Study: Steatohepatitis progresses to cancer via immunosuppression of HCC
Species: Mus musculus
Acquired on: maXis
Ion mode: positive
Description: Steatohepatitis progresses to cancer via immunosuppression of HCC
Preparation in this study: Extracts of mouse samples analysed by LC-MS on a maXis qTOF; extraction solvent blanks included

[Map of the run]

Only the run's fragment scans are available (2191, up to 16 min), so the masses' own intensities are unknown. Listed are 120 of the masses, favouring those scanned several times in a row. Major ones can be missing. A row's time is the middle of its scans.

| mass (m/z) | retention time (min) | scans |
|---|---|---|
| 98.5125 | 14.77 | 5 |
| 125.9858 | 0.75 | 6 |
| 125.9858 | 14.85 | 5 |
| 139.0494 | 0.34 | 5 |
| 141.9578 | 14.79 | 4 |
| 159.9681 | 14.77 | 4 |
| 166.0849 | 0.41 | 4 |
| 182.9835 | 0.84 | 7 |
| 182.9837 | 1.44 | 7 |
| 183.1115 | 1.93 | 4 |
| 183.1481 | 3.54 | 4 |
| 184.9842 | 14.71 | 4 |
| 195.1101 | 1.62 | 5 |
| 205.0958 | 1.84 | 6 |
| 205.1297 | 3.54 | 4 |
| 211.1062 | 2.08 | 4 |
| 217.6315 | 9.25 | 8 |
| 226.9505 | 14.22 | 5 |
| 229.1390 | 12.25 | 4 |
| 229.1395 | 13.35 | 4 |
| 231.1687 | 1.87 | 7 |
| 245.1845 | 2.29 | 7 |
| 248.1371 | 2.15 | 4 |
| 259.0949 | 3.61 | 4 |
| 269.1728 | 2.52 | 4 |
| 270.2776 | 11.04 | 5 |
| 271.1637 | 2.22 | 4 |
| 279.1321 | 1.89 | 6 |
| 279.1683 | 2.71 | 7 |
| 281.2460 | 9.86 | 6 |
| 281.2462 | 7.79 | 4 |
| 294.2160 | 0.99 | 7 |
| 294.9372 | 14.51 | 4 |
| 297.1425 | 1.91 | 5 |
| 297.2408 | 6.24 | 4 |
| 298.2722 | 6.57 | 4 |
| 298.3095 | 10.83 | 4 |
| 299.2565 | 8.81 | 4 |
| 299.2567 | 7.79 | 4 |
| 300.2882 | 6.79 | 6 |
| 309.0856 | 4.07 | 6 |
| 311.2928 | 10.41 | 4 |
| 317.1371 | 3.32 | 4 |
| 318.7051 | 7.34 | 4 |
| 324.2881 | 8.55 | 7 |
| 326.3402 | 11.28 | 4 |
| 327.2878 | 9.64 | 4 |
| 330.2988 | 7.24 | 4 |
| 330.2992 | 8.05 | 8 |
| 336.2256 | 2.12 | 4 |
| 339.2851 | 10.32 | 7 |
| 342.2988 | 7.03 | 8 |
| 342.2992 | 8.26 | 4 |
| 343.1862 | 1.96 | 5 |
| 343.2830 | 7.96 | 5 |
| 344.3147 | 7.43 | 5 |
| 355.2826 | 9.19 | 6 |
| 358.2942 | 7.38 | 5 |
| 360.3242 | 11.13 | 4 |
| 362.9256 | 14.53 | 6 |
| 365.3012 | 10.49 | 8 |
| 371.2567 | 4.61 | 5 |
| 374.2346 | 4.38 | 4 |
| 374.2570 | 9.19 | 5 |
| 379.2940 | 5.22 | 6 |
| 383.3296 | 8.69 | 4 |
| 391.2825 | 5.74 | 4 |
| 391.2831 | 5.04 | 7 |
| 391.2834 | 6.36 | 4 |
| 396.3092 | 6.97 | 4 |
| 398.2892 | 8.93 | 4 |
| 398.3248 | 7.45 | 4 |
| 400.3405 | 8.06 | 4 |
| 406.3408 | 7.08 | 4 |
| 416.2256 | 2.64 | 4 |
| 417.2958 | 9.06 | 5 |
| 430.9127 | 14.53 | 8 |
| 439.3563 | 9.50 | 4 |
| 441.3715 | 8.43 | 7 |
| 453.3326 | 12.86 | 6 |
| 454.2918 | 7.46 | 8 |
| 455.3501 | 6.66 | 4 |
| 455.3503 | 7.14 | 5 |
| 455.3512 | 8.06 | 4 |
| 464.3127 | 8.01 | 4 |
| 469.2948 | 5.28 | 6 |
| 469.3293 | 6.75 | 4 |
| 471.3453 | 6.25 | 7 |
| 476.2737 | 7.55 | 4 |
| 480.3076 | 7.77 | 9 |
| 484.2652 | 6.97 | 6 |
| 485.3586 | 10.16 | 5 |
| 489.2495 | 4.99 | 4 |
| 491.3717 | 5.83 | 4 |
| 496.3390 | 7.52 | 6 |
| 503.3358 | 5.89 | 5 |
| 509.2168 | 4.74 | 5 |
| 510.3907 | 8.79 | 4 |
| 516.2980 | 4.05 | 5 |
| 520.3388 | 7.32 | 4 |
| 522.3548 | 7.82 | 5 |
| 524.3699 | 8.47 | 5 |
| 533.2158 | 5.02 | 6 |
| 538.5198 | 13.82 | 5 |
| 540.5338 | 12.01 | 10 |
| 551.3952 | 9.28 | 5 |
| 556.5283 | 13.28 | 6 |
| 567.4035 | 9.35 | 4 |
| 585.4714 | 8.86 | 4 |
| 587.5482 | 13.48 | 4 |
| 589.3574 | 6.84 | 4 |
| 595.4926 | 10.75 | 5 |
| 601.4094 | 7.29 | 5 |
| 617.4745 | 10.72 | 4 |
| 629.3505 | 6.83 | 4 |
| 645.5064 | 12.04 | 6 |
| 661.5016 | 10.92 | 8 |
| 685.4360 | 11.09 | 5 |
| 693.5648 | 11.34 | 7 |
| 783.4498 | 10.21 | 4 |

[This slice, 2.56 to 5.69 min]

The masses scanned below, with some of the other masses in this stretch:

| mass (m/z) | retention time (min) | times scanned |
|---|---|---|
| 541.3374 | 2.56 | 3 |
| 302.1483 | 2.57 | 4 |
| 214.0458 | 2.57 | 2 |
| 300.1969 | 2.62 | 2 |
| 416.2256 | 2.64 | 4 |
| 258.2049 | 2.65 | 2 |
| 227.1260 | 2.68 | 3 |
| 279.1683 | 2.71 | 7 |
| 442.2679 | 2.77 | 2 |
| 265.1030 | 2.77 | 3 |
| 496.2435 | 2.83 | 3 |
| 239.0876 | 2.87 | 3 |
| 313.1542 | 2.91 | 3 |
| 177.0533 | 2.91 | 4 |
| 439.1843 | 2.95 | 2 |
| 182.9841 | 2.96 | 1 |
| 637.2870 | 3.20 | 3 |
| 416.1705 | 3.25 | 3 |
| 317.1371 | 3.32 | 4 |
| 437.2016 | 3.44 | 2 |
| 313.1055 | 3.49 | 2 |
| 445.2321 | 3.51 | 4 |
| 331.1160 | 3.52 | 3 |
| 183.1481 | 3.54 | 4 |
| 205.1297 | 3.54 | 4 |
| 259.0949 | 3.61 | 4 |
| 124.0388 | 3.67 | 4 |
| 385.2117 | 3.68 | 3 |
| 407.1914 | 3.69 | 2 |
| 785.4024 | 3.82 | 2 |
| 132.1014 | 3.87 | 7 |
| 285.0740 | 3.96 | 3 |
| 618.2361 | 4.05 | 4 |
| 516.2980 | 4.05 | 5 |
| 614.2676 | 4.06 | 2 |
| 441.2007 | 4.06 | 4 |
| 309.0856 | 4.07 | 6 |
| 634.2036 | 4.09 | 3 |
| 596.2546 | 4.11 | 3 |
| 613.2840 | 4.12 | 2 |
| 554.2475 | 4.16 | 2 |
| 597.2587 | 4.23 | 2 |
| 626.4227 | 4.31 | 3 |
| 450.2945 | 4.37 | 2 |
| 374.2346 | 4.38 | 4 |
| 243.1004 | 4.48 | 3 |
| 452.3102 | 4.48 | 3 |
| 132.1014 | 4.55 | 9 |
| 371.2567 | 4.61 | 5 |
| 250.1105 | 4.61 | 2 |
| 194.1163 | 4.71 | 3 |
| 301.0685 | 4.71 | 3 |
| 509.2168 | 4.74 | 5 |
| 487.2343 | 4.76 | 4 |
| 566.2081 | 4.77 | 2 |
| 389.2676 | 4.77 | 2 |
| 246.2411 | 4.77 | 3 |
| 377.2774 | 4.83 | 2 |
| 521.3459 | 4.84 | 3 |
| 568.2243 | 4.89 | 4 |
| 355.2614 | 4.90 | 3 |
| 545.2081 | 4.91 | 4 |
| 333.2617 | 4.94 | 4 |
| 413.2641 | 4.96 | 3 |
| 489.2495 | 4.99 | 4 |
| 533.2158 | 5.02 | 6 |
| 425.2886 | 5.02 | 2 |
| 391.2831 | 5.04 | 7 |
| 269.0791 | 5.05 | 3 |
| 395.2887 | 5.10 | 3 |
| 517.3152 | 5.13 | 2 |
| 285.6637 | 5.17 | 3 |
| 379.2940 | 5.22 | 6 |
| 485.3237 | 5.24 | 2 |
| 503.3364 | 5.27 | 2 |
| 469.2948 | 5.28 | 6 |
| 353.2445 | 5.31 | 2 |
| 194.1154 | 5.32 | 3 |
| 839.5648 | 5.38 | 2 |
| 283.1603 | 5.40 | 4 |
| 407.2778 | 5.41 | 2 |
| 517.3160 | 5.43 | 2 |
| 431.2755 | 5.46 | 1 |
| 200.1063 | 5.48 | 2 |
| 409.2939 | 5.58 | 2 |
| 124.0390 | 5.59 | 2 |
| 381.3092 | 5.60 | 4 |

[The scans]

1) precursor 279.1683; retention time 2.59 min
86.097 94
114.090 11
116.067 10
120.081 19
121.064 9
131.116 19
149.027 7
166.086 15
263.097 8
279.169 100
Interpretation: Likely formula C15H22N2O3 ([M+H]+, ion C15H23N2O3+). Confidence 0.83. Class: Carboxylic acids and derivatives.
Assigned peaks:
- m/z 279.169 C15H23N2O3+ (precursor)
- m/z 166.086 C9H12NO2+
- m/z 131.116 C6H15N2O+
- m/z 121.064 C8H9O+
- m/z 120.081 C8H10N+
- m/z 114.090 C6H12NO+
- m/z 86.097 C5H12N+
Chance of each structure for C15H22N2O3 [M+H]+:
- H-Ile-Phe, CCC(C)C(N)C(=O)NC(Cc1ccccc1)C(=O)O, p=7%
- H-Leu-Phe-OH, CC(C)CC(N)C(=O)NC(Cc1ccccc1)C(=O)O, p=7%
- other, p=86%

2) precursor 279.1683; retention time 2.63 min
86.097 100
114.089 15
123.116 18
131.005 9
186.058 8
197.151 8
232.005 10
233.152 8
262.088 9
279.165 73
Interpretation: Candidate ion formulas, none certain: C15H23N2O3+, score 0.24. Fragments with one fitting formula: 86.097 C5H12N+. Commonly read as 86.097 (leucine or isoleucine immonium), though other structures fit.

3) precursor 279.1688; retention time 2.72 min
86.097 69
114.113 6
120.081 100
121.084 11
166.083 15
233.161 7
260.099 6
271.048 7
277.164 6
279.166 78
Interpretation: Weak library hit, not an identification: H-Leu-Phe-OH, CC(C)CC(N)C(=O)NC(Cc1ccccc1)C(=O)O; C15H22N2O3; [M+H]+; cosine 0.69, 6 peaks. Candidate ion formulas, none certain: C15H23N2O3+, score 0.68. Top candidate: [M+H]+ of C15H22N2O3. If C15H23N2O3+: fragment formulas: 120.081 C8H10N+, 86.097 C5H12N+.

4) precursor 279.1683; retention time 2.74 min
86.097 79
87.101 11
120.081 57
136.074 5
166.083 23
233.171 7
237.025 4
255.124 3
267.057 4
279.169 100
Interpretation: Likely H-Ile-Phe, CCC(C)C(N)C(=O)NC(Cc1ccccc1)C(=O)O or a close isomer (C15H22N2O3, [M+H]+). Confidence 0.70. Class: Carboxylic acids and derivatives.
Assigned peaks:
- m/z 279.169 C15H23N2O3+ (precursor)
- m/z 136.074 C8H10NO+
- m/z 120.081 C8H10N+
- m/z 86.097 C5H12N+
Chance of each structure for C15H22N2O3 [M+H]+:
- H-Ile-Phe, CCC(C)C(N)C(=O)NC(Cc1ccccc1)C(=O)O, p=33%
- H-Leu-Phe-OH, CC(C)CC(N)C(=O)NC(Cc1ccccc1)C(=O)O, p=22%
- other, p=45%

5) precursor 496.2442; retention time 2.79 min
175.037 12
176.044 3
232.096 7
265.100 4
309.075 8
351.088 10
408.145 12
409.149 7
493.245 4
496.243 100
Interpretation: Best ion formula, uncertain: C25H35N3NaO6+. This ion alone may not settle the call. Confidence 0.58.
Assigned peaks:
- m/z 496.243 C25H35N3NaO6+ (precursor)
- m/z 309.075 C16H14NaO5+
- m/z 232.096 C13H14NO3+

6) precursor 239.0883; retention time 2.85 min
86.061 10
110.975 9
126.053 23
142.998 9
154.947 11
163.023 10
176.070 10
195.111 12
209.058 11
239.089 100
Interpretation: Best ion formula, uncertain: C10H16NaO5+. This ion alone may not settle the call.

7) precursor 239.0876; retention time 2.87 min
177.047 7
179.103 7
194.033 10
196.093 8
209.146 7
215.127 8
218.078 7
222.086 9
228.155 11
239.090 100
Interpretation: Best ion formula, uncertain: C10H16NaO5+. This ion alone may not settle the call.

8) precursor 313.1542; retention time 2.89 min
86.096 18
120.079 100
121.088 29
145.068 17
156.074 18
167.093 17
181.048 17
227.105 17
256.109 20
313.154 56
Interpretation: Best ion formula, uncertain: C18H21N2O3+.

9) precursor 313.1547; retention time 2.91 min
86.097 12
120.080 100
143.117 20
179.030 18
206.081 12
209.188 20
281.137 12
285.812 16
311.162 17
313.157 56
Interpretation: Candidate ion formulas, none certain: C18H21N2O3+, score 0.18. Fragments with one fitting formula: 86.097 C5H12N+.

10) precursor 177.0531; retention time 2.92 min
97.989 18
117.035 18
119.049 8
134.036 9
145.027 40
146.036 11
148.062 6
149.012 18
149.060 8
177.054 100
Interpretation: Likely formula C10H8O3 ([M+H]+, ion C10H9O3+).

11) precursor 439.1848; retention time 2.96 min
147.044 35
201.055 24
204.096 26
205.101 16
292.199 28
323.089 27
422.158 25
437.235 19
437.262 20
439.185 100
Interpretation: Best ion formula, uncertain: C24H27N2O6+. This scan alone may not settle the call.

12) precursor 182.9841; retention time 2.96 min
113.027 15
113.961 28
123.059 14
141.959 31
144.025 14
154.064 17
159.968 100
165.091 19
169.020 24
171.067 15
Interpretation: Reads as inorganic or metal-containing ion. This scan alone may not settle the call. Confidence 0.78.

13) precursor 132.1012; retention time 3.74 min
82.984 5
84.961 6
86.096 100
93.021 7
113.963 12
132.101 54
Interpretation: Tentatively Leucine, CC(C)CC(N)C(=O)O or a related isomer (C6H13NO2, [M+H]+). Confidence 0.60. Class: Carboxylic acids and derivatives.
Assigned peaks:
- m/z 132.101 C6H14NO2+ (precursor)
- m/z 86.096 C5H12N+

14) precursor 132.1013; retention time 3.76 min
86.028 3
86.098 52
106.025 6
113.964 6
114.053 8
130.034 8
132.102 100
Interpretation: Composition C6H14NO2+; not identified further. This scan alone may not settle the call.

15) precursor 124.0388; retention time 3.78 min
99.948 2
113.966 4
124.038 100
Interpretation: Best ion formula, uncertain: C6H6NO2+.

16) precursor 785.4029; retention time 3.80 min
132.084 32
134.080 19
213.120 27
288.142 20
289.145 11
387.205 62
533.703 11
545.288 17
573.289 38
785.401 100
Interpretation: Fragments with one fitting formula: 134.080 C5H12NO3+.

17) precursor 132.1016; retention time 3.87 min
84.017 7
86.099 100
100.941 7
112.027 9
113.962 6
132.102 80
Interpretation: Composition C6H14NO2+; not identified further.

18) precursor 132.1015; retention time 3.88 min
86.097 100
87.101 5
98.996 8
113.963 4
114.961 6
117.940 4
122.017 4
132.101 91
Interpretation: Tentatively Leucine, CC(C)CC(N)C(=O)O or a related isomer (C6H13NO2, [M+H]+). Confidence 0.61. Class: Carboxylic acids and derivatives.
Assigned peaks:
- m/z 132.101 C6H14NO2+ (precursor)
- m/z 86.097 C5H12N+

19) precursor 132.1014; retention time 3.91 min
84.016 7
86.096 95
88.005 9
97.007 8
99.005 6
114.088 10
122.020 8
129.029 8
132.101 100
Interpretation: Tentatively Leucine, CC(C)CC(N)C(=O)O or a related isomer (C6H13NO2, [M+H]+). Confidence 0.52. Class: Carboxylic acids and derivatives.
Assigned peaks:
- m/z 132.101 C6H14NO2+ (precursor)
- m/z 86.096 C5H12N+

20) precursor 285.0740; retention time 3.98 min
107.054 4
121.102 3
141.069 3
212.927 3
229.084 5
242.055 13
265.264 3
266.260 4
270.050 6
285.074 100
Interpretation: Best ion formula, uncertain: C16H13O5+.

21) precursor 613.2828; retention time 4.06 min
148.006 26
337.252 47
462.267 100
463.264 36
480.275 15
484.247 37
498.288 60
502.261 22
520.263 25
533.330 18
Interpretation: Best ion formula, uncertain: C26H49N2O10S2+. This ion alone may not settle the call. Confidence 0.51.
Assigned peaks:
- m/z 498.288 C23H48NO6S2+
- m/z 148.006 C4H6NO3S+

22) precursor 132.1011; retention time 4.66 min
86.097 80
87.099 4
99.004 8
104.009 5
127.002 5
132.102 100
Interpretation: Likely formula C6H13NO2 ([M+H]+, ion C6H14NO2+). Confidence 0.98. Class: Carboxylic acids and derivatives.
Assigned peaks:
- m/z 132.102 C6H14NO2+ (precursor)
- m/z 86.097 C5H12N+
Chance of each structure for C6H13NO2 [M+H]+:
- Leucine, CC(C)CC(N)C(=O)O, p=30%
- other, p=70%

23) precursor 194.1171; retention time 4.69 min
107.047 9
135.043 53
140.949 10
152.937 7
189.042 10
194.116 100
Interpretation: Composition C11H16NO2+; not identified further. Confidence 0.97.
Assigned peaks:
- m/z 194.116 C11H16NO2+ (precursor)
- m/z 135.043 C8H7O2+
- m/z 107.047 C7H7O+

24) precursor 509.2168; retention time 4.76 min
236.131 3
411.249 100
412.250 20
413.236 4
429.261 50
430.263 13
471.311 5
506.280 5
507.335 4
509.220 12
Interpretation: Likely formula C24H38O8S ([M+Na]+, ion C24H38NaO8S+). Confidence 0.95. Class: Steroids and steroid derivatives.
Assigned peaks:
- m/z 509.220 C24H38NaO8S+ (precursor)
- m/z 429.261 C24H38NaO5+
- m/z 413.236 C22H37O5S+
- m/z 411.249 C24H36NaO4+
Chance of each structure for C24H38O8S [M+Na]+:
- CC(CCC(=O)O)C1CCC2C3C(O)CC4CC(OS(=O)(=O)O)CCC4(C)C3CC(=O)C12C (in silico), p=13%
- CC(CCC(=O)O)C1CCC2C3C(OS(=O)(=O)O)CC4CC(=O)CCC4(C)C3CC(O)C12C, p=13%
- CC(CCC(=O)O)C1CCC2C3C(=O)CC4CC(O)CCC4(C)C3CC(OS(=O)(=O)O)C12C (in silico), p=3%
- other, p=71%

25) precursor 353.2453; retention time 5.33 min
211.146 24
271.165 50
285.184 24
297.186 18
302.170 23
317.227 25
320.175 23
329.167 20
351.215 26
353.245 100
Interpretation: Composition C24H33O2+; not identified further. This scan alone may not settle the call. Some main peaks are unassigned, so the spectrum may be mixed.

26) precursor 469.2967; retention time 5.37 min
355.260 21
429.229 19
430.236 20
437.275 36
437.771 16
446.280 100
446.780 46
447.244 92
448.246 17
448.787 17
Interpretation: Best ion formula, uncertain: C29H41O5+. Possibly formed in the source. Some main peaks are unassigned, so the spectrum may be mixed.

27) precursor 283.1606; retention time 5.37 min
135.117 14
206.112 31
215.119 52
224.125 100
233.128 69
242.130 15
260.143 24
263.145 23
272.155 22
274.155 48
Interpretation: Best ion formula, uncertain: C12H24N2NaO4+. This scan alone may not settle the call. Some main peaks are unassigned, so the spectrum may be mixed.

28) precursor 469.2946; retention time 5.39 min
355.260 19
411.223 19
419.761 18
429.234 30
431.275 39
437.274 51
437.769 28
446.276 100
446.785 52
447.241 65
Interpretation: Best ion formula, uncertain: C29H41O5+. Possibly formed in the source. Some main peaks are unassigned, so the spectrum may be mixed.

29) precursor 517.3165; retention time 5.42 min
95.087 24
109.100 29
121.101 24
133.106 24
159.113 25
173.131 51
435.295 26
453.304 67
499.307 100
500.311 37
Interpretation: Composition C30H45O7+; not identified further. This scan alone may not settle the call.

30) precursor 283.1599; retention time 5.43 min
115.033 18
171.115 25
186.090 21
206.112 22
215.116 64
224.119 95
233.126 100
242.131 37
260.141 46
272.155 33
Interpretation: Best ion formula, uncertain: C12H24N2NaO4+. This scan alone may not settle the call. Some main peaks are unassigned, so the spectrum may be mixed.

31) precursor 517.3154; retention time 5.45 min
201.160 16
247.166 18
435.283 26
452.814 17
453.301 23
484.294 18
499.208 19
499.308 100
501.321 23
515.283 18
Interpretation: Best ion formula, uncertain: C30H45O7+. Some main peaks are unassigned, so the spectrum may be mixed.

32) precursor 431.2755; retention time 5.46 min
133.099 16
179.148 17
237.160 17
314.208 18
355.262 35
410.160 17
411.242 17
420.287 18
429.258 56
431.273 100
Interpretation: Composition C24H40NaO5+; not identified further. This scan alone may not settle the call.

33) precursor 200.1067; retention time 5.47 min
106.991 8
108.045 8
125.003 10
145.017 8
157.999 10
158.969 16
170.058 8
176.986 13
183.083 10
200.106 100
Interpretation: Best ion formula, uncertain: C13H14NO+. This scan alone may not settle the call.

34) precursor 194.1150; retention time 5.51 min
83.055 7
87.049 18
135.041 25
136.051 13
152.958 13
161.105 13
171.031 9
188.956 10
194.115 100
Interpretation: Best ion formula, uncertain: C11H16NO2+. This scan alone may not settle the call.

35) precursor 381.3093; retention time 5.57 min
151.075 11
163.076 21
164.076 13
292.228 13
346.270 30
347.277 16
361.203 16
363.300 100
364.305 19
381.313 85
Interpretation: Best ion formula, uncertain: C22H41N2O3+. Confidence 0.61.
Assigned peaks:
- m/z 381.313 C22H41N2O3+ (precursor)
- m/z 363.300 C22H39N2O2+
- m/z 346.270 C22H36NO2+
- m/z 292.228 C18H30NO2+
- m/z 163.076 C10H11O2+
- m/z 151.075 C9H11O2+

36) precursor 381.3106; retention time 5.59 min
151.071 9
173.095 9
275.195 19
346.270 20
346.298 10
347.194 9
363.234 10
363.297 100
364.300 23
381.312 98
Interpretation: Best ion formula, uncertain: C22H41N2O3+. This scan alone may not settle the call. Confidence 0.77.
Assigned peaks:
- m/z 381.312 C22H41N2O3+ (precursor)
- m/z 363.297 C22H39N2O2+
- m/z 346.270 C22H36NO2+
- m/z 173.095 C12H13O+

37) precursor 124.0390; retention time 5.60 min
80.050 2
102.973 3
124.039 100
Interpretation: Composition C6H6NO2+; not identified further. This scan alone may not settle the call.

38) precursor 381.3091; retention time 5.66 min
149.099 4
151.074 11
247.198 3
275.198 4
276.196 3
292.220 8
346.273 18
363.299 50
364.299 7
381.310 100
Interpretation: Best ion formula, uncertain: C22H41N2O3+. Confidence 0.80.
Assigned peaks:
- m/z 381.310 C22H41N2O3+ (precursor)
- m/z 363.299 C22H39N2O2+
- m/z 346.273 C22H36NO2+
- m/z 247.198 C12H27N2O3+
- m/z 151.074 C9H11O2+

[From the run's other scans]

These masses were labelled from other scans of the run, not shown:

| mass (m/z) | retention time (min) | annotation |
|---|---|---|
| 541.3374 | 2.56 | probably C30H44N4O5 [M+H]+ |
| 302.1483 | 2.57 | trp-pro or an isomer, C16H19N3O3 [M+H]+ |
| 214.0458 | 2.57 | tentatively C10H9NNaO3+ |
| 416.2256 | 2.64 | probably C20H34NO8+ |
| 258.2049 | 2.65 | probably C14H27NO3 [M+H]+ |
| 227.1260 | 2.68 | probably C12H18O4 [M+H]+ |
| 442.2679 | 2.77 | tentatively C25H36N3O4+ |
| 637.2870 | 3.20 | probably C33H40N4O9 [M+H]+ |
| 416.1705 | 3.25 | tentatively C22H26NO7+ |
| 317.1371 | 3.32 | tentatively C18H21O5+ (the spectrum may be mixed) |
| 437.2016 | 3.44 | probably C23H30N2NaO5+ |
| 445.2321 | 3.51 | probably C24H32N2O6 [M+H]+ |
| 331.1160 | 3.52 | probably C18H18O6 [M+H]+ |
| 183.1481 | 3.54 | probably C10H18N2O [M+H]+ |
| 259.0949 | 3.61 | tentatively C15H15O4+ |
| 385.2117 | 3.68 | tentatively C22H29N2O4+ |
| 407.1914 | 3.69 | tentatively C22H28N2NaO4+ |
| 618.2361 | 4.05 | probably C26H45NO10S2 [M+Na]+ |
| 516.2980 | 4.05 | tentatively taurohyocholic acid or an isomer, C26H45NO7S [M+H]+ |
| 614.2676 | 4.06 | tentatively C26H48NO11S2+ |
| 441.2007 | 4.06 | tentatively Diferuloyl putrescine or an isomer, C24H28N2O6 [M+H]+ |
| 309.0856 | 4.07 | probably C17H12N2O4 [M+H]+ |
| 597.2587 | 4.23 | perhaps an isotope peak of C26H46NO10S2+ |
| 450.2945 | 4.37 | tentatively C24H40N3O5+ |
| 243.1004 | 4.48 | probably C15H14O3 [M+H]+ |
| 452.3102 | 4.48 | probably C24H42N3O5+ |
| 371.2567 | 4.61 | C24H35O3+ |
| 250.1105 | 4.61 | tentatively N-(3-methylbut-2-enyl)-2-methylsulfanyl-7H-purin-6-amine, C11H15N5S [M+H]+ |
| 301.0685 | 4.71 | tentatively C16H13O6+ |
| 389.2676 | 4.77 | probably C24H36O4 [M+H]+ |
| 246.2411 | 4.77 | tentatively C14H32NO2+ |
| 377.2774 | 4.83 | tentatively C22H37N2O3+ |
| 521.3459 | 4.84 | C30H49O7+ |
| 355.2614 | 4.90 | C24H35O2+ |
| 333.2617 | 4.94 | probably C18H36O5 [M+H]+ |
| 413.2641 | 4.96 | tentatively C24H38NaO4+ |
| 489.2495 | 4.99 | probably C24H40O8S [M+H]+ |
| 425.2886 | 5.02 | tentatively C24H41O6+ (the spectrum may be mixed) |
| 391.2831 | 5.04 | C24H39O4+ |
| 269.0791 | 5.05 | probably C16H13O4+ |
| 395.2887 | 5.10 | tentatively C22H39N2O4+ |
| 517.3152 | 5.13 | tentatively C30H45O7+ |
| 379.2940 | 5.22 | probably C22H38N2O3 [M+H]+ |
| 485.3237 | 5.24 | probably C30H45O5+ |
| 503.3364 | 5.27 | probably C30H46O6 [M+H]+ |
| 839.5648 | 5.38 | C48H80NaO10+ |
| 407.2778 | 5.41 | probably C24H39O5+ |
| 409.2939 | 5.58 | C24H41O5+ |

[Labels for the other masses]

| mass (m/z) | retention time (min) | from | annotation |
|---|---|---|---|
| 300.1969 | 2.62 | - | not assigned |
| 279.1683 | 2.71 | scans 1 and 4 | likely H-Ile-Phe or an isomer, C15H22N2O3 [M+H]+ |
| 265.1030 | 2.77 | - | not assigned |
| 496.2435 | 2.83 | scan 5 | tentatively C25H35N3NaO6+ |
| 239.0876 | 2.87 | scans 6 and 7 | tentatively C10H16NaO5+ |
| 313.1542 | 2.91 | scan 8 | tentatively C18H21N2O3+ |
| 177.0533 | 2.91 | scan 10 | probably C10H8O3 [M+H]+ |
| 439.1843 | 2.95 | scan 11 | tentatively C24H27N2O6+ |
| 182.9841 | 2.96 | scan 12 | probably an inorganic or metal-containing ion |
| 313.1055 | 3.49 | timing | probably [M+H-H2O]+ of the molecule that gives 331.1160 (C18H18O6) |
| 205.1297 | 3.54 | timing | probably [M+Na]+ of the molecule that gives 183.1481 (C10H18N2O) |
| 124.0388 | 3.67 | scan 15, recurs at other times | tentatively C6H6NO2+ (perhaps background, or a peak's tail) |
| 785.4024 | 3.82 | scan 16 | not assigned |
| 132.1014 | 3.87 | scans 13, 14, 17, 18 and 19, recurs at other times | tentatively Leucine or an isomer, C6H13NO2 [M+H]+ (perhaps background, or a peak's tail) |
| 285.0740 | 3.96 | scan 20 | tentatively C16H13O5+ |
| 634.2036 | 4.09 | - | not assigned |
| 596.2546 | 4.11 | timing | probably [M+H]+ of the molecule that gives 618.2361 (C26H45NO10S2) |
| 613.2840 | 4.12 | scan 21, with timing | probably [M+NH4]+ of the molecule that gives 618.2361 (C26H45NO10S2) |
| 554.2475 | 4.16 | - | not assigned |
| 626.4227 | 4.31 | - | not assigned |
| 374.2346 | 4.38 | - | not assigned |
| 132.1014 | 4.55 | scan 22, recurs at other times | probably C6H13NO2 [M+H]+ (perhaps background, or a peak's tail) |
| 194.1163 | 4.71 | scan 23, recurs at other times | C11H16NO2+ (perhaps background, or a peak's tail) |
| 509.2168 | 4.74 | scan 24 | probably C24H38O8S [M+Na]+ |
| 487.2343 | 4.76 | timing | probably [M+H]+ of the molecule that gives 509.2168 (C24H38O8S) |
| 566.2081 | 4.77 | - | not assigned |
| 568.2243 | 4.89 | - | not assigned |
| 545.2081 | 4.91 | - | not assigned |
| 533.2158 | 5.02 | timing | probably [M+2Na-H]+ of the molecule that gives 489.2495 (C24H40O8S) |
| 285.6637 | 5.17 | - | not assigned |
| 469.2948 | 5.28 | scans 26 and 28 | tentatively C29H41O5+ (the spectrum may be mixed) |
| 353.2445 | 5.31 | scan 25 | probably C24H33O2+ (the spectrum may be mixed) |
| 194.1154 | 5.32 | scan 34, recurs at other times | tentatively C11H16NO2+ (perhaps background, or a peak's tail) |
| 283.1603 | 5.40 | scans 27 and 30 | tentatively C12H24N2NaO4+ (the spectrum may be mixed) |
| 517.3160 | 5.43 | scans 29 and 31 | probably C30H45O7+ |
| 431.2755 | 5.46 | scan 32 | probably C24H40NaO5+ |
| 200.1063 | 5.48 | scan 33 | tentatively C13H14NO+ |
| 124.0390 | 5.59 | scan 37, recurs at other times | probably C6H6NO2+ (perhaps background, or a peak's tail) |
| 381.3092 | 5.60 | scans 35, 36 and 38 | tentatively C22H41N2O3+ |

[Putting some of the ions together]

- At 3.52 min, 2 masses probably come from one molecule, C18H18O6: 331.1160 [M+H]+ and 313.1055 [M+H-H2O]+.
- At 3.54 min, 2 masses probably come from one molecule, C10H18N2O: 183.1481 [M+H]+ and 205.1297 [M+Na]+.
- At 4.05 min, 3 masses probably come from one molecule, C26H45NO10S2: 618.2361 [M+Na]+, 596.2546 [M+H]+ and 613.2840 [M+NH4]+.
- At 4.74 min, 2 masses probably come from one molecule, C24H38O8S: 509.2168 [M+Na]+ and 487.2343 [M+H]+.
- At 4.99 min, 2 masses probably come from one molecule, C24H40O8S: 489.2495 [M+H]+ and 533.2158 [M+2Na-H]+.